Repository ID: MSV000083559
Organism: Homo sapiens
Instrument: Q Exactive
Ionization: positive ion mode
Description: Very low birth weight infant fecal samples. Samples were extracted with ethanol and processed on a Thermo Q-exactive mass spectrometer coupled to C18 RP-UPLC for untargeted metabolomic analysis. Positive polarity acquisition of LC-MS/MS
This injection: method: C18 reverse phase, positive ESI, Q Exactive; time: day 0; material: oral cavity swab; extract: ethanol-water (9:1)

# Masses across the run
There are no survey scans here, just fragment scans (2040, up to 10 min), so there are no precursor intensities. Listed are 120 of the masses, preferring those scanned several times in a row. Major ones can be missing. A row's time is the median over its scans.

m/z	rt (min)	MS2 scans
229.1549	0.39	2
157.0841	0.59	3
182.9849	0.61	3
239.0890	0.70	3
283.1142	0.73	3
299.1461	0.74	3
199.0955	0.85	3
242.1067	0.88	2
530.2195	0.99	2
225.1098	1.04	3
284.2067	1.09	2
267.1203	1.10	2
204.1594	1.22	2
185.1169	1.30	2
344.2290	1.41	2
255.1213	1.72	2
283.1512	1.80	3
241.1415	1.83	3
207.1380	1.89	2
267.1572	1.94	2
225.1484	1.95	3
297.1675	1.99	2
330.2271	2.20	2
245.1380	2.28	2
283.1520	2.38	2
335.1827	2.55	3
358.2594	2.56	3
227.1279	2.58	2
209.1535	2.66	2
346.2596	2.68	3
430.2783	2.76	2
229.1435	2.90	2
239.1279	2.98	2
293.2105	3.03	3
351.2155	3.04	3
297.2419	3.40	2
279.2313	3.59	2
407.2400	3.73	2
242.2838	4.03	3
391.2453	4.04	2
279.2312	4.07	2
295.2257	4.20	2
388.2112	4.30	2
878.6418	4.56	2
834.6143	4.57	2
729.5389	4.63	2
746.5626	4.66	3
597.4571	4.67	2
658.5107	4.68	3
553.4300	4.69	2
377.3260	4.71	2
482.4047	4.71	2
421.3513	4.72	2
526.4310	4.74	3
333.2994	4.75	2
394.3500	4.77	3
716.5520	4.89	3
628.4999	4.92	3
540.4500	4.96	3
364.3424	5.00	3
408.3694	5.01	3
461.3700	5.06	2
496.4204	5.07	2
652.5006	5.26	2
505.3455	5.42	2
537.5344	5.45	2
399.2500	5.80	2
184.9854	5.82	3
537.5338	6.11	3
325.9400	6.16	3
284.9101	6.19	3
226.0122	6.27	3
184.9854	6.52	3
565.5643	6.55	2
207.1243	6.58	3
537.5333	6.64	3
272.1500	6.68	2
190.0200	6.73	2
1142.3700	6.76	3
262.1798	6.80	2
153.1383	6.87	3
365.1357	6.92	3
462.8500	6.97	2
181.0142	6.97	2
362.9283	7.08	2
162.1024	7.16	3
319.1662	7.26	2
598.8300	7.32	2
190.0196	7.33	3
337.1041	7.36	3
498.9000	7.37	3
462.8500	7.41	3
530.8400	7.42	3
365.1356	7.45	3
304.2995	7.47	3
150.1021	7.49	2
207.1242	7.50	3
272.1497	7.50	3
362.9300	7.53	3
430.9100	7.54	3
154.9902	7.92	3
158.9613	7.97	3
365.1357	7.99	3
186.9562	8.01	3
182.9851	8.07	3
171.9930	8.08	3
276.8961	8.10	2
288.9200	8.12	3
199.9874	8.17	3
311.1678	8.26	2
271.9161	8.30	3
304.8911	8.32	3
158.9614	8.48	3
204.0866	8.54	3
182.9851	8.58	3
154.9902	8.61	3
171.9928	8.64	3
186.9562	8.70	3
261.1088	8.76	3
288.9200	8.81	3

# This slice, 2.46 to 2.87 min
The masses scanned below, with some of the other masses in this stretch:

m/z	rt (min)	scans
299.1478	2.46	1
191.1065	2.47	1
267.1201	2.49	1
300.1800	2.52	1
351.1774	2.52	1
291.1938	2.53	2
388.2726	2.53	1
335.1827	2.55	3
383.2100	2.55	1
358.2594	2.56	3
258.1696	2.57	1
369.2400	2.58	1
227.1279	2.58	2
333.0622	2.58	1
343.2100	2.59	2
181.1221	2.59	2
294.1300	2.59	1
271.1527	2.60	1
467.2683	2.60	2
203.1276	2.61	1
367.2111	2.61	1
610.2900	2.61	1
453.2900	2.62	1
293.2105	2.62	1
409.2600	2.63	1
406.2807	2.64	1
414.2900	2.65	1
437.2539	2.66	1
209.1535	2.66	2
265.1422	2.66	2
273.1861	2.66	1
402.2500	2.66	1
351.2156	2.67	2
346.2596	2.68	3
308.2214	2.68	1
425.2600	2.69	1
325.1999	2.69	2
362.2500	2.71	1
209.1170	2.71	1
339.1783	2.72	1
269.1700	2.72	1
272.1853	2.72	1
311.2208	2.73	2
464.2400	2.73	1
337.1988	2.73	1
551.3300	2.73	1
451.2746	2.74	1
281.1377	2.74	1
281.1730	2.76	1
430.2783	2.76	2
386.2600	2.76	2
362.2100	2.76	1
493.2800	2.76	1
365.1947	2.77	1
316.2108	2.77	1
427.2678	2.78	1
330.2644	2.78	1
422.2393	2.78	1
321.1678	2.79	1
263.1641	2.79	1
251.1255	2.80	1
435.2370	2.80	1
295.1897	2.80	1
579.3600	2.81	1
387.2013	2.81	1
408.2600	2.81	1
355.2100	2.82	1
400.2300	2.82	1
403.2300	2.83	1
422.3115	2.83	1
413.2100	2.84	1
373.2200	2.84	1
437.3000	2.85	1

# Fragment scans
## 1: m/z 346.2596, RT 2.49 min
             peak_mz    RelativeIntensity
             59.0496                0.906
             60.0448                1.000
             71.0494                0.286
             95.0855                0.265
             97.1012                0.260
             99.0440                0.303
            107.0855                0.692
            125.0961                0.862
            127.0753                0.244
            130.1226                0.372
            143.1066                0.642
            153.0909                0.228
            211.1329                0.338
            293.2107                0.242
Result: Tentative composition C18H36NO5+.
Fragment ions:
- 59.0496 C3H7O+
- 71.0494 C4H7O+
- 95.0855 C7H11+
- 97.1012 C7H13+
- 99.0440 C5H7O2+
- 107.0855 C8H11+
- 125.0961 C8H13O+
- 127.0753 C7H11O2+
- 143.1066 C8H15O2+
- 153.0909 C9H13O2+
- 293.2107 C18H29O3+ (loss of 2 H2O + NH3)

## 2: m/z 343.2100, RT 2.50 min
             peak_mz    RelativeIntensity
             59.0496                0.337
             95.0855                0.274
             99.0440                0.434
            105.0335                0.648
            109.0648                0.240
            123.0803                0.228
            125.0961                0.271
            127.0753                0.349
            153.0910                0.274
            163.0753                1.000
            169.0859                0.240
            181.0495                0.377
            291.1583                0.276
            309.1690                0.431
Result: Tentative composition C18H31O6+.
Structure candidates for C18H30O6 [M+H]+, most likely first:
- 2,3,4,5-tetrakis(prop-2-enoxy)hexane-1,6-diol, C=CCOC(CO)C(OCC=C)C(OCC=C)C(CO)OCC=C (14%)
- none of these (86%)
Fragment ions:
- 59.0496 C3H7O+
- 95.0855 C7H11+
- 99.0440 C5H7O2+
- 105.0335 C7H5O+
- 109.0648 C7H9O+
- 123.0803 C8H11O+
- 125.0961 C8H13O+
- 127.0753 C7H11O2+
- 153.0910 C9H13O2+
- 163.0753 C10H11O2+
- 169.0859 C9H13O3+
- 181.0495 C9H9O4+
- 291.1583 C17H23O4+
- 309.1690 C17H25O5+

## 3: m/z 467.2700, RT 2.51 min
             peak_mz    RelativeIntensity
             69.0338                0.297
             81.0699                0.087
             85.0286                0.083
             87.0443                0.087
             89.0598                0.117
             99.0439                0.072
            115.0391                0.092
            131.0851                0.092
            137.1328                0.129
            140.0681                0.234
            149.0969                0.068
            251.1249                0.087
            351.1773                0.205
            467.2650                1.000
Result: By mass alone: 149.0969 C10H13O+, 137.1328 C10H17+, 131.0851 C10H11+, 115.0391 C5H7O3+, 89.0598 C4H9O2+, 87.0443 C4H7O2+, 85.0286 C4H5O2+, 81.0699 C6H9+, 69.0338 C4H5O+. Commonly read as 89.0598 (polyethylene glycol unit), though other structures fit. Formula: undetermined. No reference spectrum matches.

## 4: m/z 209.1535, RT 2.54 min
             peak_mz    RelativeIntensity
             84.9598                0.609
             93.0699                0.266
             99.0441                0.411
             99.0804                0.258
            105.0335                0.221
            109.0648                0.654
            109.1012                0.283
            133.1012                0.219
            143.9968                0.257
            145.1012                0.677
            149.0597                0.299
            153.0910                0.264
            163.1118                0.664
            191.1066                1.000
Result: Ion C13H21O2+, likely [M+H]+ of C13H20O2; structure open.
Fragment ions:
- 93.0699 C7H9+
- 99.0441 C5H7O2+
- 99.0804 C6H11O+
- 105.0335 C7H5O+
- 109.0648 C7H9O+
- 109.1012 C8H13+
- 133.1012 C10H13+ (loss of C3H8O2)
- 145.1012 C11H13+
- 153.0910 C9H13O2+ (loss of C4H8)
- 163.1118 C11H15O+ (loss of C2H6O)

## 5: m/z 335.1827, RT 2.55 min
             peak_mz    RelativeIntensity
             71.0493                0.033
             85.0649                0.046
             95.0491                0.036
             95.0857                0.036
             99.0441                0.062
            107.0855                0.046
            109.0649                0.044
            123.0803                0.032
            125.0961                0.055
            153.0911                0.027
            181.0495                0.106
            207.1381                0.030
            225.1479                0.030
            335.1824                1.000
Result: Ion C17H28NaO5+, likely [M+Na]+ of C17H28O5; structure open. A better scan would help confirm this.
Fragment ions:
- 71.0493 C4H7O+
- 85.0649 C5H9O+
- 95.0491 C6H7O+
- 95.0857 C7H11+
- 99.0441 C5H7O2+
- 107.0855 C8H11+
- 109.0649 C7H9O+
- 123.0803 C8H11O+
- 125.0961 C8H13O+
- 153.0911 C9H13O2+
- 181.0495 C9H9O4+
- 207.1381 C13H19O2+
- 225.1479 C13H21O3+
- 335.1824 C17H28NaO5+ (precursor)

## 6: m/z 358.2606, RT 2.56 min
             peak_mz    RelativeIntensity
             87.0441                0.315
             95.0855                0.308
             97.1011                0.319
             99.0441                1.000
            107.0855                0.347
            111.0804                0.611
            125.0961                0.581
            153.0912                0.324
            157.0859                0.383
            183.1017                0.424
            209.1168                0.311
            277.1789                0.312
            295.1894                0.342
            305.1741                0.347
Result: Tentative composition C19H36NO5+. A better scan would help confirm this.
Fragment ions:
- 87.0441 C4H7O2+
- 95.0855 C7H11+
- 97.1011 C7H13+
- 99.0441 C5H7O2+
- 107.0855 C8H11+
- 111.0804 C7H11O+
- 125.0961 C8H13O+
- 153.0912 C9H13O2+
- 157.0859 C8H13O3+
- 183.1017 C10H15O3+
- 277.1789 C17H25O3+
- 295.1894 C17H27O4+

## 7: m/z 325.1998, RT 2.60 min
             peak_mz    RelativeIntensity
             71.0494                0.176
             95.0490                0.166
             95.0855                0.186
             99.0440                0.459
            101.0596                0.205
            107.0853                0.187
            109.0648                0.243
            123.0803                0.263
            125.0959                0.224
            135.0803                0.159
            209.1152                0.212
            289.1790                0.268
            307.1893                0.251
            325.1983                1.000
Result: Losses from the precursor: H2O to 307.1893, 2 H2O to 289.1790. By mass alone: 107.0853 C8H11+, 95.0855 C7H11+, 71.0494 C4H7O+. Formula: undetermined. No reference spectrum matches.

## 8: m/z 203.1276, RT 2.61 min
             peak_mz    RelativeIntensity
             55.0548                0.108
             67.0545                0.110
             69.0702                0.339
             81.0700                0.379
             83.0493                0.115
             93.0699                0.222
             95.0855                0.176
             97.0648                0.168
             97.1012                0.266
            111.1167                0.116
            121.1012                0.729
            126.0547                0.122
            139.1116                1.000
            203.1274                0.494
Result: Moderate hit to Sebacic acid, O=C(O)CCCCCCCCC(=O)O; C10H18O4 as [M+H]+. The formula is firmer than the structure. Belongs to Lipids and lipid-like molecules > Fatty Acyls.
Fragment ions:
- 55.0548 C4H7+
- 67.0545 C5H7+
- 69.0702 C5H9+
- 81.0700 C6H9+
- 83.0493 C5H7O+
- 93.0699 C7H9+
- 95.0855 C7H11+
- 97.0648 C6H9O+
- 97.1012 C7H13+
- 111.1167 C8H15+ (loss of C2H4O4)
- 121.1012 C9H13+
- 139.1116 C9H15O+ (loss of CH2O2 + H2O)
- 203.1274 C10H19O4+ (precursor)

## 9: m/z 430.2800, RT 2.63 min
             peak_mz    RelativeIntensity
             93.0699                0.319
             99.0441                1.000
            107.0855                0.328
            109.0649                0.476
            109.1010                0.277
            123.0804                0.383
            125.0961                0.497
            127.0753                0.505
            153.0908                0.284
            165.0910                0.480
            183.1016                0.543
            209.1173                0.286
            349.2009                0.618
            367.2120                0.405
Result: Ion formula C22H40NO7+; adduct and structure open. A better scan would help confirm this.
Fragment ions:
- 93.0699 C7H9+
- 99.0441 C5H7O2+
- 107.0855 C8H11+
- 109.0649 C7H9O+
- 109.1010 C8H13+
- 123.0804 C8H11O+
- 125.0961 C8H13O+
- 127.0753 C7H11O2+
- 153.0908 C9H13O2+
- 165.0910 C10H13O2+
- 183.1016 C10H15O3+
- 209.1173 C12H17O3+
- 349.2009 C20H29O5+
- 367.2120 C20H31O6+

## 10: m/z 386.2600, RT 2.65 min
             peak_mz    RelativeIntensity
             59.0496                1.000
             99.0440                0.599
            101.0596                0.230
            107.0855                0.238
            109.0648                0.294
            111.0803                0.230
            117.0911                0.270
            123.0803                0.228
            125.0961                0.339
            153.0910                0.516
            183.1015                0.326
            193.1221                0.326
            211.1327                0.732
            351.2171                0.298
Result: By mass alone: 107.0855 C8H11+, 59.0496 C3H7O+. Formula: undetermined. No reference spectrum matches.

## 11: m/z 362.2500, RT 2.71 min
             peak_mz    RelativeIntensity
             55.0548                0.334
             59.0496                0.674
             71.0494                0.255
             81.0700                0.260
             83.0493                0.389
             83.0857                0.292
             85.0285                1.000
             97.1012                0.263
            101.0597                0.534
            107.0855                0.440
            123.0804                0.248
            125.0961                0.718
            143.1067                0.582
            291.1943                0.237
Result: By mass alone: 107.0855 C8H11+, 97.1012 C7H13+, 85.0285 C4H5O2+, 83.0857 C6H11+, 81.0700 C6H9+, 71.0494 C4H7O+, 59.0496 C3H7O+, 55.0548 C4H7+. Formula: undetermined. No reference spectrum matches.

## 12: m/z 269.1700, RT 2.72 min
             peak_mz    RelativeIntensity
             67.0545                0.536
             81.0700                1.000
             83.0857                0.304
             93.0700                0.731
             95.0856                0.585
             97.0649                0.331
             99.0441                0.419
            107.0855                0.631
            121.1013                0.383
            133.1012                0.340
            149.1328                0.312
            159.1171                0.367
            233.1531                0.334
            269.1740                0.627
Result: By mass alone: 149.1328 C11H17+, 133.1012 C10H13+, 121.1013 C9H13+, 107.0855 C8H11+, 95.0856 C7H11+, 93.0700 C7H9+, 83.0857 C6H11+, 81.0700 C6H9+, 67.0545 C5H7+. Formula: undetermined. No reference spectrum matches.

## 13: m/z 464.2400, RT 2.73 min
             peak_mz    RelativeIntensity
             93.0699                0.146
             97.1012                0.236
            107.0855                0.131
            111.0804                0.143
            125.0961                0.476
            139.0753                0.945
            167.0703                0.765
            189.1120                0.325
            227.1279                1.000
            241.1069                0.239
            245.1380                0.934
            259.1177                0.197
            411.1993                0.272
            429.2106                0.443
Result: By mass alone: 107.0855 C8H11+, 97.1012 C7H13+, 93.0699 C7H9+. Formula: undetermined. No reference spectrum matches.

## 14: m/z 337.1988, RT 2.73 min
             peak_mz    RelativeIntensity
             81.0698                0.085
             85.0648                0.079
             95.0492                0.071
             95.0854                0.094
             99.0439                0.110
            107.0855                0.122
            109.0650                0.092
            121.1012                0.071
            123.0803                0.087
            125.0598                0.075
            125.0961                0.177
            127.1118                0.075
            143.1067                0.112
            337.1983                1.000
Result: Ranked ion formulas (unconfirmed): C19H29O5+ 0.79. If C19H29O5+: fragments: 143.1067 C8H15O2+, 127.1118 C8H15O+, 125.0961 C8H13O+, 125.0598 C7H9O2+, 123.0803 C8H11O+, 121.1012 C9H13+, 109.0650 C7H9O+, 107.0855 C8H11+, 99.0439 C5H7O2+, 95.0854 C7H11+, 95.0492 C6H7O+, 85.0648 C5H9O+, 81.0698 C6H9+. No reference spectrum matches.

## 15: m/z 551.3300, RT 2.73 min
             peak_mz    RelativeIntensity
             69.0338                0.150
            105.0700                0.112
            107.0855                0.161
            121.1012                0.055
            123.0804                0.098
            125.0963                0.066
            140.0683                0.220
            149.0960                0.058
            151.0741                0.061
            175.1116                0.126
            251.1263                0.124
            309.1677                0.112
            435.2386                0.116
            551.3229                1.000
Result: By mass alone: 121.1012 C9H13+, 107.0855 C8H11+, 105.0700 C8H9+, 69.0338 C4H5O+. Formula: undetermined. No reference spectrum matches.

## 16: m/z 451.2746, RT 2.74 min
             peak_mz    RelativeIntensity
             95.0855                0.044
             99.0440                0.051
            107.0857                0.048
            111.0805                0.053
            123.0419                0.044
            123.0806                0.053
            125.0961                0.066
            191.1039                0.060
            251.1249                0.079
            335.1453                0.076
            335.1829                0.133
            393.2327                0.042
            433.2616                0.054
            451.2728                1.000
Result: By mass alone: 107.0857 C8H11+, 95.0855 C7H11+. Formula: undetermined. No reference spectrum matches.

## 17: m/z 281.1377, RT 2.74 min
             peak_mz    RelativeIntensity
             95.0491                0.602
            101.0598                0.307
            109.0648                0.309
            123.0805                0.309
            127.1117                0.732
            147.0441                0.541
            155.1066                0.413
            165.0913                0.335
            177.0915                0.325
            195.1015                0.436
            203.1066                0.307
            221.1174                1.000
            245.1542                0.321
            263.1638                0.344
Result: Ion C15H21O5+, likely [M+H]+ of C15H20O5; structure open.
Structure candidates for C15H20O5 [M+H]+, most likely first:
- Phaseic acid, CC(C=CC1(O)C2(C)COC1(C)CC(=O)C2)=CC(=O)O (31%)
- none of these (69%)
Fragment ions:
- 95.0491 C6H7O+
- 101.0598 C5H9O2+
- 109.0648 C7H9O+
- 123.0805 C8H11O+
- 127.1117 C8H15O+
- 147.0441 C9H7O2+
- 155.1066 C9H15O2+
- 165.0913 C10H13O2+
- 177.0915 C11H13O2+
- 195.1015 C11H15O3+ (loss of C4H6O2)
- 203.1066 C13H15O2+ (loss of C2H6O3)
- 221.1174 C13H17O3+ (loss of C2H4O2)

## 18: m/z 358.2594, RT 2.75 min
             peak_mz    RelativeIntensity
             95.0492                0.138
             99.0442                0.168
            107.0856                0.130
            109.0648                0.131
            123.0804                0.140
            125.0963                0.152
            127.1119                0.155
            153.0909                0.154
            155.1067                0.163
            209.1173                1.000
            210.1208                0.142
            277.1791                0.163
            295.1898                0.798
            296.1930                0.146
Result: Ion C19H36NO5+, likely [M+NH4]+ of C19H32O5; structure open. A better scan would help confirm this.
Fragment ions:
- 95.0492 C6H7O+
- 99.0442 C5H7O2+
- 107.0856 C8H11+
- 109.0648 C7H9O+
- 123.0804 C8H11O+
- 125.0963 C8H13O+
- 127.1119 C8H15O+
- 153.0909 C9H13O2+
- 155.1067 C9H15O2+
- 277.1791 C17H25O3+
- 295.1898 C17H27O4+

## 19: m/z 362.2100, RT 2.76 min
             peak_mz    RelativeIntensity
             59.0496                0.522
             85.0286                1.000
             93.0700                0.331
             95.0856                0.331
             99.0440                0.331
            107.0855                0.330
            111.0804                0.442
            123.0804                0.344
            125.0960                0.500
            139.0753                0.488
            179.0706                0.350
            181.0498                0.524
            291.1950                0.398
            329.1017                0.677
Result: By mass alone: 107.0855 C8H11+, 95.0856 C7H11+, 93.0700 C7H9+, 85.0286 C4H5O2+, 59.0496 C3H7O+. Formula: undetermined. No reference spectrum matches.

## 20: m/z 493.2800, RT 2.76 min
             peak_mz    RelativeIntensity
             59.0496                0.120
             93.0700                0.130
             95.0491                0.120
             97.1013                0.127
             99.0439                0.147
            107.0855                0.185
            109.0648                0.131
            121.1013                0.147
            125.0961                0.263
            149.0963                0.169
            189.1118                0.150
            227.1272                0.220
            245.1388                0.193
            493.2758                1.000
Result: Ranked ion formulas (unconfirmed): C27H41O8+ 0.54. If C27H41O8+: peaks explained: 245.1388 C12H21O5+, 227.1272 C12H19O4+, 189.1118 C9H17O4+, 149.0963 C10H13O+, 125.0961 C8H13O+, 121.1013 C9H13+, 109.0648 C7H9O+, 107.0855 C8H11+, 99.0439 C5H7O2+, 97.1013 C7H13+, 95.0491 C6H7O+, 93.0700 C7H9+, 59.0496 C3H7O+. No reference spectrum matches.

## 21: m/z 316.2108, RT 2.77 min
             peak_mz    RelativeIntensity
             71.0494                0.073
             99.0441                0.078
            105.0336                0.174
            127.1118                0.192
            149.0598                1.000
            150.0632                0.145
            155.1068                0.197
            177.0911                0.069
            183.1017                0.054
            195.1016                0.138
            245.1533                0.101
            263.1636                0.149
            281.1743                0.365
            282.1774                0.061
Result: Ion C16H30NO5+, likely [M+NH4]+ of C16H26O5; structure open.
Fragment ions:
- 71.0494 C4H7O+
- 99.0441 C5H7O2+
- 105.0336 C7H5O+
- 127.1118 C8H15O+
- 149.0598 C9H9O2+
- 155.1068 C9H15O2+
- 183.1017 C10H15O3+
- 245.1533 C16H21O2+
- 263.1636 C16H23O3+ (loss of 2 H2O + NH3)
- 281.1743 C16H25O4+ (loss of H2O + NH3)

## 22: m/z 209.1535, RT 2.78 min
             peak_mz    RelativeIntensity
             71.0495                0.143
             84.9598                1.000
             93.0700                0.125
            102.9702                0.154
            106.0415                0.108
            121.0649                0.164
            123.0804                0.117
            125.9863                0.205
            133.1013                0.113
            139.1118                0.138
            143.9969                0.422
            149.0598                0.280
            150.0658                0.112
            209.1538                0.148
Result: Ion C13H21O2+, likely [M+H]+ of C13H20O2; structure open. Some main peaks are unassigned, so the spectrum may be mixed.

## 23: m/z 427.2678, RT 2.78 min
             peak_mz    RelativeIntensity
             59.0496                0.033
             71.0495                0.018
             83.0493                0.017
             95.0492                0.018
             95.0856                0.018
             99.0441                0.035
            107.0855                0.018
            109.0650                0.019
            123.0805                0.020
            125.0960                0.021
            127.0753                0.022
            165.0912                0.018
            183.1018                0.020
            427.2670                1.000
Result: Tentative composition C21H40NaO7+. This ion alone may not settle the call.
Fragment ions:
- 59.0496 C3H7O+
- 71.0495 C4H7O+
- 83.0493 C5H7O+
- 95.0492 C6H7O+
- 95.0856 C7H11+
- 99.0441 C5H7O2+
- 107.0855 C8H11+
- 109.0650 C7H9O+
- 123.0805 C8H11O+
- 125.0960 C8H13O+
- 127.0753 C7H11O2+
- 165.0912 C10H13O2+
- 183.1018 C10H15O3+
- 427.2670 C21H40NaO7+ (precursor)

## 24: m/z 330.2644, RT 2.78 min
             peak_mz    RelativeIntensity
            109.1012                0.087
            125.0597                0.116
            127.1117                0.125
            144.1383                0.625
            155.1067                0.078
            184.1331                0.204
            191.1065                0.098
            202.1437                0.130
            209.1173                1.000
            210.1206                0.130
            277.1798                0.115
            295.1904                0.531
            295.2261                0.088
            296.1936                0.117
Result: Ion C18H36NO4+, likely [M+H]+ of C18H35NO4; structure open. Some main peaks are unassigned, so the spectrum may be mixed.

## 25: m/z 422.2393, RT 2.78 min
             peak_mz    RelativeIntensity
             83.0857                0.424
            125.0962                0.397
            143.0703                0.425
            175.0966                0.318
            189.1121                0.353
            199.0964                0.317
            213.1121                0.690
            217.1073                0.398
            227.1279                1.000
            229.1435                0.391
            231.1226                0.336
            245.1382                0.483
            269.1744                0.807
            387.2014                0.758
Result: Tentative composition C19H36NO9+.
Fragment ions:
- 83.0857 C6H11+
- 125.0962 C8H13O+
- 143.0703 C7H11O3+
- 175.0966 C8H15O4+
- 189.1121 C9H17O4+
- 199.0964 C10H15O4+
- 213.1121 C11H17O4+
- 217.1073 C10H17O5+
- 227.1279 C12H19O4+
- 229.1435 C12H21O4+
- 231.1226 C11H19O5+
- 245.1382 C12H21O5+
- 269.1744 C15H25O4+
- 387.2014 C19H31O8+ (loss of H2O + NH3)

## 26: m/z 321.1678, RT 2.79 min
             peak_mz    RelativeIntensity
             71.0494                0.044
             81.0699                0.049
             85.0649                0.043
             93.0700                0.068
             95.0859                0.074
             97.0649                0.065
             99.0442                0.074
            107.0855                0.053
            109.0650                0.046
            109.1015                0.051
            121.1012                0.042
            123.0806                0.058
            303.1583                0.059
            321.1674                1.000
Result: Elutes with scan 21, and the two masses fit one molecule, C16H26O5, as [M+NH4]+ there and [M+Na]+ here. Without that clue: Tentative composition C18H25O5+. A better scan would help confirm this.
Fragment ions:
- 71.0494 C4H7O+
- 81.0699 C6H9+
- 85.0649 C5H9O+
- 93.0700 C7H9+
- 95.0859 C7H11+
- 97.0649 C6H9O+
- 99.0442 C5H7O2+
- 107.0855 C8H11+
- 109.0650 C7H9O+
- 109.1015 C8H13+
- 121.1012 C9H13+
- 123.0806 C8H11O+
- 303.1583 C18H23O4+ (loss of H2O)
- 321.1674 C18H25O5+ (precursor)

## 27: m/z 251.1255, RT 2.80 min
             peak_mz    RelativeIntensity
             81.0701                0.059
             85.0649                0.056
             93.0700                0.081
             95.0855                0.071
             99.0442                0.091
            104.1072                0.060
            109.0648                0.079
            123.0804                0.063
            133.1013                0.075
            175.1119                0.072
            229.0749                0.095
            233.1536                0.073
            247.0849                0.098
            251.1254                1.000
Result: Ion C12H20NaO4+, likely [M+Na]+ of C12H20O4; structure open.
Fragment ions:
- 81.0701 C6H9+
- 85.0649 C5H9O+
- 93.0700 C7H9+
- 95.0855 C7H11+
- 99.0442 C5H7O2+
- 109.0648 C7H9O+
- 123.0804 C8H11O+
- 133.1013 C10H13+
- 175.1119 C12H15O+
- 251.1254 C12H20NaO4+ (precursor)

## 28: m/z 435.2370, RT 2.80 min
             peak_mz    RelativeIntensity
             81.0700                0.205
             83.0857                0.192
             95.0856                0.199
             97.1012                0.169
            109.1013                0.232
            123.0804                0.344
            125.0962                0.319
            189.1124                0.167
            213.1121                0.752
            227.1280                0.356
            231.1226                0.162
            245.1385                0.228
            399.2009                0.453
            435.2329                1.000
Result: By mass alone: 109.1013 C8H13+, 97.1012 C7H13+, 95.0856 C7H11+, 83.0857 C6H11+, 81.0700 C6H9+. Formula: undetermined. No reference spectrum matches.

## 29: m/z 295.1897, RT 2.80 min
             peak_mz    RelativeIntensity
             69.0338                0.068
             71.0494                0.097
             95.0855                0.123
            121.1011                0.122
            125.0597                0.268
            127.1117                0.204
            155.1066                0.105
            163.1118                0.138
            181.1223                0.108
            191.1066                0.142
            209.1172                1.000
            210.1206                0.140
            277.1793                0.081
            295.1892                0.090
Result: Ion C17H27O4+, likely [M+H]+ of C17H26O4; structure open.
Fragment ions:
- 69.0338 C4H5O+
- 71.0494 C4H7O+
- 95.0855 C7H11+
- 121.1011 C9H13+
- 125.0597 C7H9O2+
- 127.1117 C8H15O+
- 155.1066 C9H15O2+
- 163.1118 C11H15O+
- 181.1223 C11H17O2+
- 191.1066 C12H15O2+
- 209.1172 C12H17O3+ (loss of C5H10O)
- 277.1793 C17H25O3+ (loss of H2O)
- 295.1892 C17H27O4+ (precursor)

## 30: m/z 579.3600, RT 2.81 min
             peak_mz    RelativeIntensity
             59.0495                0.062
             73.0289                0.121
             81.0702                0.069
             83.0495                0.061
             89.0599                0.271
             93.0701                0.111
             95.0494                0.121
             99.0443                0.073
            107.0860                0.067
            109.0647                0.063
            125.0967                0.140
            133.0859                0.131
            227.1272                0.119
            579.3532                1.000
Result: By mass alone: 125.0967 C8H13O+, 107.0860 C8H11+, 99.0443 C5H7O2+, 93.0701 C7H9+, 89.0599 C4H9O2+, 83.0495 C5H7O+, 81.0702 C6H9+, 73.0289 C3H5O2+, 59.0495 C3H7O+. Commonly read as 89.0599 (polyethylene glycol unit), though other structures fit. Ranked ion formulas (unconfirmed): C31H51N2O8+ 0.08. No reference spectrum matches.

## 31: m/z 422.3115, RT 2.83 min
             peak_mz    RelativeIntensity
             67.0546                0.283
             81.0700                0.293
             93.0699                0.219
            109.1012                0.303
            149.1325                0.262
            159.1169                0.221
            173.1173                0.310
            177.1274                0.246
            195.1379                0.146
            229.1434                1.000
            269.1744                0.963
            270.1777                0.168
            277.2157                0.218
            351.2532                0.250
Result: A weak lead: MG 18:1;O3, C21H40O7, [M+NH4]+.
Fragment ions:
- 67.0546 C5H7+
- 81.0700 C6H9+
- 93.0699 C7H9+
- 109.1012 C8H13+
- 149.1325 C11H17+
- 159.1169 C12H15+
- 173.1173 C9H17O3+
- 177.1274 C12H17O+
- 195.1379 C12H19O2+
- 229.1434 C12H21O4+
- 277.2157 C18H29O2+
- 351.2532 C21H35O4+

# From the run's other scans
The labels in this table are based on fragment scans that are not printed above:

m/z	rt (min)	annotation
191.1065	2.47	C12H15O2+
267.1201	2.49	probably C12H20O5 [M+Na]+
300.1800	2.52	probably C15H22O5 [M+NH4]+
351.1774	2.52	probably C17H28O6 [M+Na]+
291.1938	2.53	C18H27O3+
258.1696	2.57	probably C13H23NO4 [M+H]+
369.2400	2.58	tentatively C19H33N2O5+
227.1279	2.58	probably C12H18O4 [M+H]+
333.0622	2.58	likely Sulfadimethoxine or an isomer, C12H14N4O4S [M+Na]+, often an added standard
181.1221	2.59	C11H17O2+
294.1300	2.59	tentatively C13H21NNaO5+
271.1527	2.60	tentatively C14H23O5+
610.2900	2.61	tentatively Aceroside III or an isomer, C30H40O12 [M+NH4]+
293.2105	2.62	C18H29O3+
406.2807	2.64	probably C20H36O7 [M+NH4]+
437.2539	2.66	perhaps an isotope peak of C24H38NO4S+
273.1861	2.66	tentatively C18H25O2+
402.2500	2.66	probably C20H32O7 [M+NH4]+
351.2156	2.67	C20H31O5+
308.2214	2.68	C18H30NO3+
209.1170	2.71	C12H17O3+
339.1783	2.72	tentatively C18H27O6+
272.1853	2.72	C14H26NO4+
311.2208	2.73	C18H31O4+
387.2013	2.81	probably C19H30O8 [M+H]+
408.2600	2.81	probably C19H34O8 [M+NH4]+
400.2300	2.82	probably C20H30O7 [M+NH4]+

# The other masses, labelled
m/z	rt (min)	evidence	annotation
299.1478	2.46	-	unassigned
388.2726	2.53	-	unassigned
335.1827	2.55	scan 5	probably C17H28O5 [M+Na]+
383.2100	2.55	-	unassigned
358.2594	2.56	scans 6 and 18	probably C19H32O5 [M+NH4]+
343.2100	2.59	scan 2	tentatively C18H31O6+
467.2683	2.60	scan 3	unassigned
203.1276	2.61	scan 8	tentatively Sebacic acid or an isomer, C10H18O4 [M+H]+
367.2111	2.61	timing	probably [M+H-H2O]+ of the molecule that gives 402.2500 (C20H32O7)
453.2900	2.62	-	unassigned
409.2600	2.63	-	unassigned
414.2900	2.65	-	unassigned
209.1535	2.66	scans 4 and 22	probably C13H20O2 [M+H]+
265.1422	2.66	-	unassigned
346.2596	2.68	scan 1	tentatively C18H36NO5+
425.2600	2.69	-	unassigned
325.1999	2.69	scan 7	unassigned
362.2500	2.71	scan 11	unassigned
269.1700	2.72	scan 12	unassigned
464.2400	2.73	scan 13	unassigned
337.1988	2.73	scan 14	unassigned
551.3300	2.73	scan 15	unassigned
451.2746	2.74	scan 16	unassigned
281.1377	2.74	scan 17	probably C15H20O5 [M+H]+
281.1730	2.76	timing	probably [M+H-H2O]+ of the molecule that gives 316.2108 (C16H26O5)
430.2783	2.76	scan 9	probably C22H40NO7+
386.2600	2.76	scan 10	unassigned
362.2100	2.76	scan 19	unassigned
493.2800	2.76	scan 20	unassigned
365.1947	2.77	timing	probably [M+H-H2O]+ of the molecule that gives 400.2300 (C20H30O7)
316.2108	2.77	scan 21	probably C16H26O5 [M+NH4]+
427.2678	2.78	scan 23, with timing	probably [M+Na]+ of the molecule that gives 422.3115 (tentatively MG 18:1;O3)
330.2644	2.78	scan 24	probably C18H35NO4 [M+H]+ (the spectrum may be mixed)
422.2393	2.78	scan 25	tentatively C19H36NO9+
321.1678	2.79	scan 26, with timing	tentatively C18H25O5+, though it may just be [M+Na]+ of the molecule that gives 316.2108 (C16H26O5)
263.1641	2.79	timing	probably [M+H-2H2O]+ of the molecule that gives 316.2108 (C16H26O5)
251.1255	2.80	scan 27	probably C12H20O4 [M+Na]+
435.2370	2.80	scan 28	unassigned
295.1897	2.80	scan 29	probably C17H26O4 [M+H]+
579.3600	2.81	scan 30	unassigned
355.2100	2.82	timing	probably [M+H-2H2O]+ of the molecule that gives 408.2600 (C19H34O8)
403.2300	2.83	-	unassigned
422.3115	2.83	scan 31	tentatively MG 18:1;O3, C21H40O7 [M+NH4]+
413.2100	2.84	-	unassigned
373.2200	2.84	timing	probably [M+H-H2O]+ of the molecule that gives 408.2600 (C19H34O8)
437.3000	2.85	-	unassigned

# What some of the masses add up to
- At 2.66 min, 2 masses probably come from one molecule, C20H32O7: 402.2500 [M+NH4]+ and 367.2111 [M+H-H2O]+.
- At 2.77 min, 3 masses probably come from one molecule, C16H26O5: 316.2108 [M+NH4]+, 281.1730 [M+H-H2O]+ and 263.1641 [M+H-2H2O]+.
- At 2.81 min, 3 masses probably come from one molecule, C19H34O8: 408.2600 [M+NH4]+, 373.2200 [M+H-H2O]+ and 355.2100 [M+H-2H2O]+.
- At 2.82 min, 2 masses probably come from one molecule, C20H30O7: 400.2300 [M+NH4]+ and 365.1947 [M+H-H2O]+.
- At 2.83 min, 2 masses probably come from one molecule, tentatively MG 18:1;O3 (C21H40O7): 422.3115 [M+NH4]+ and 427.2678 [M+Na]+.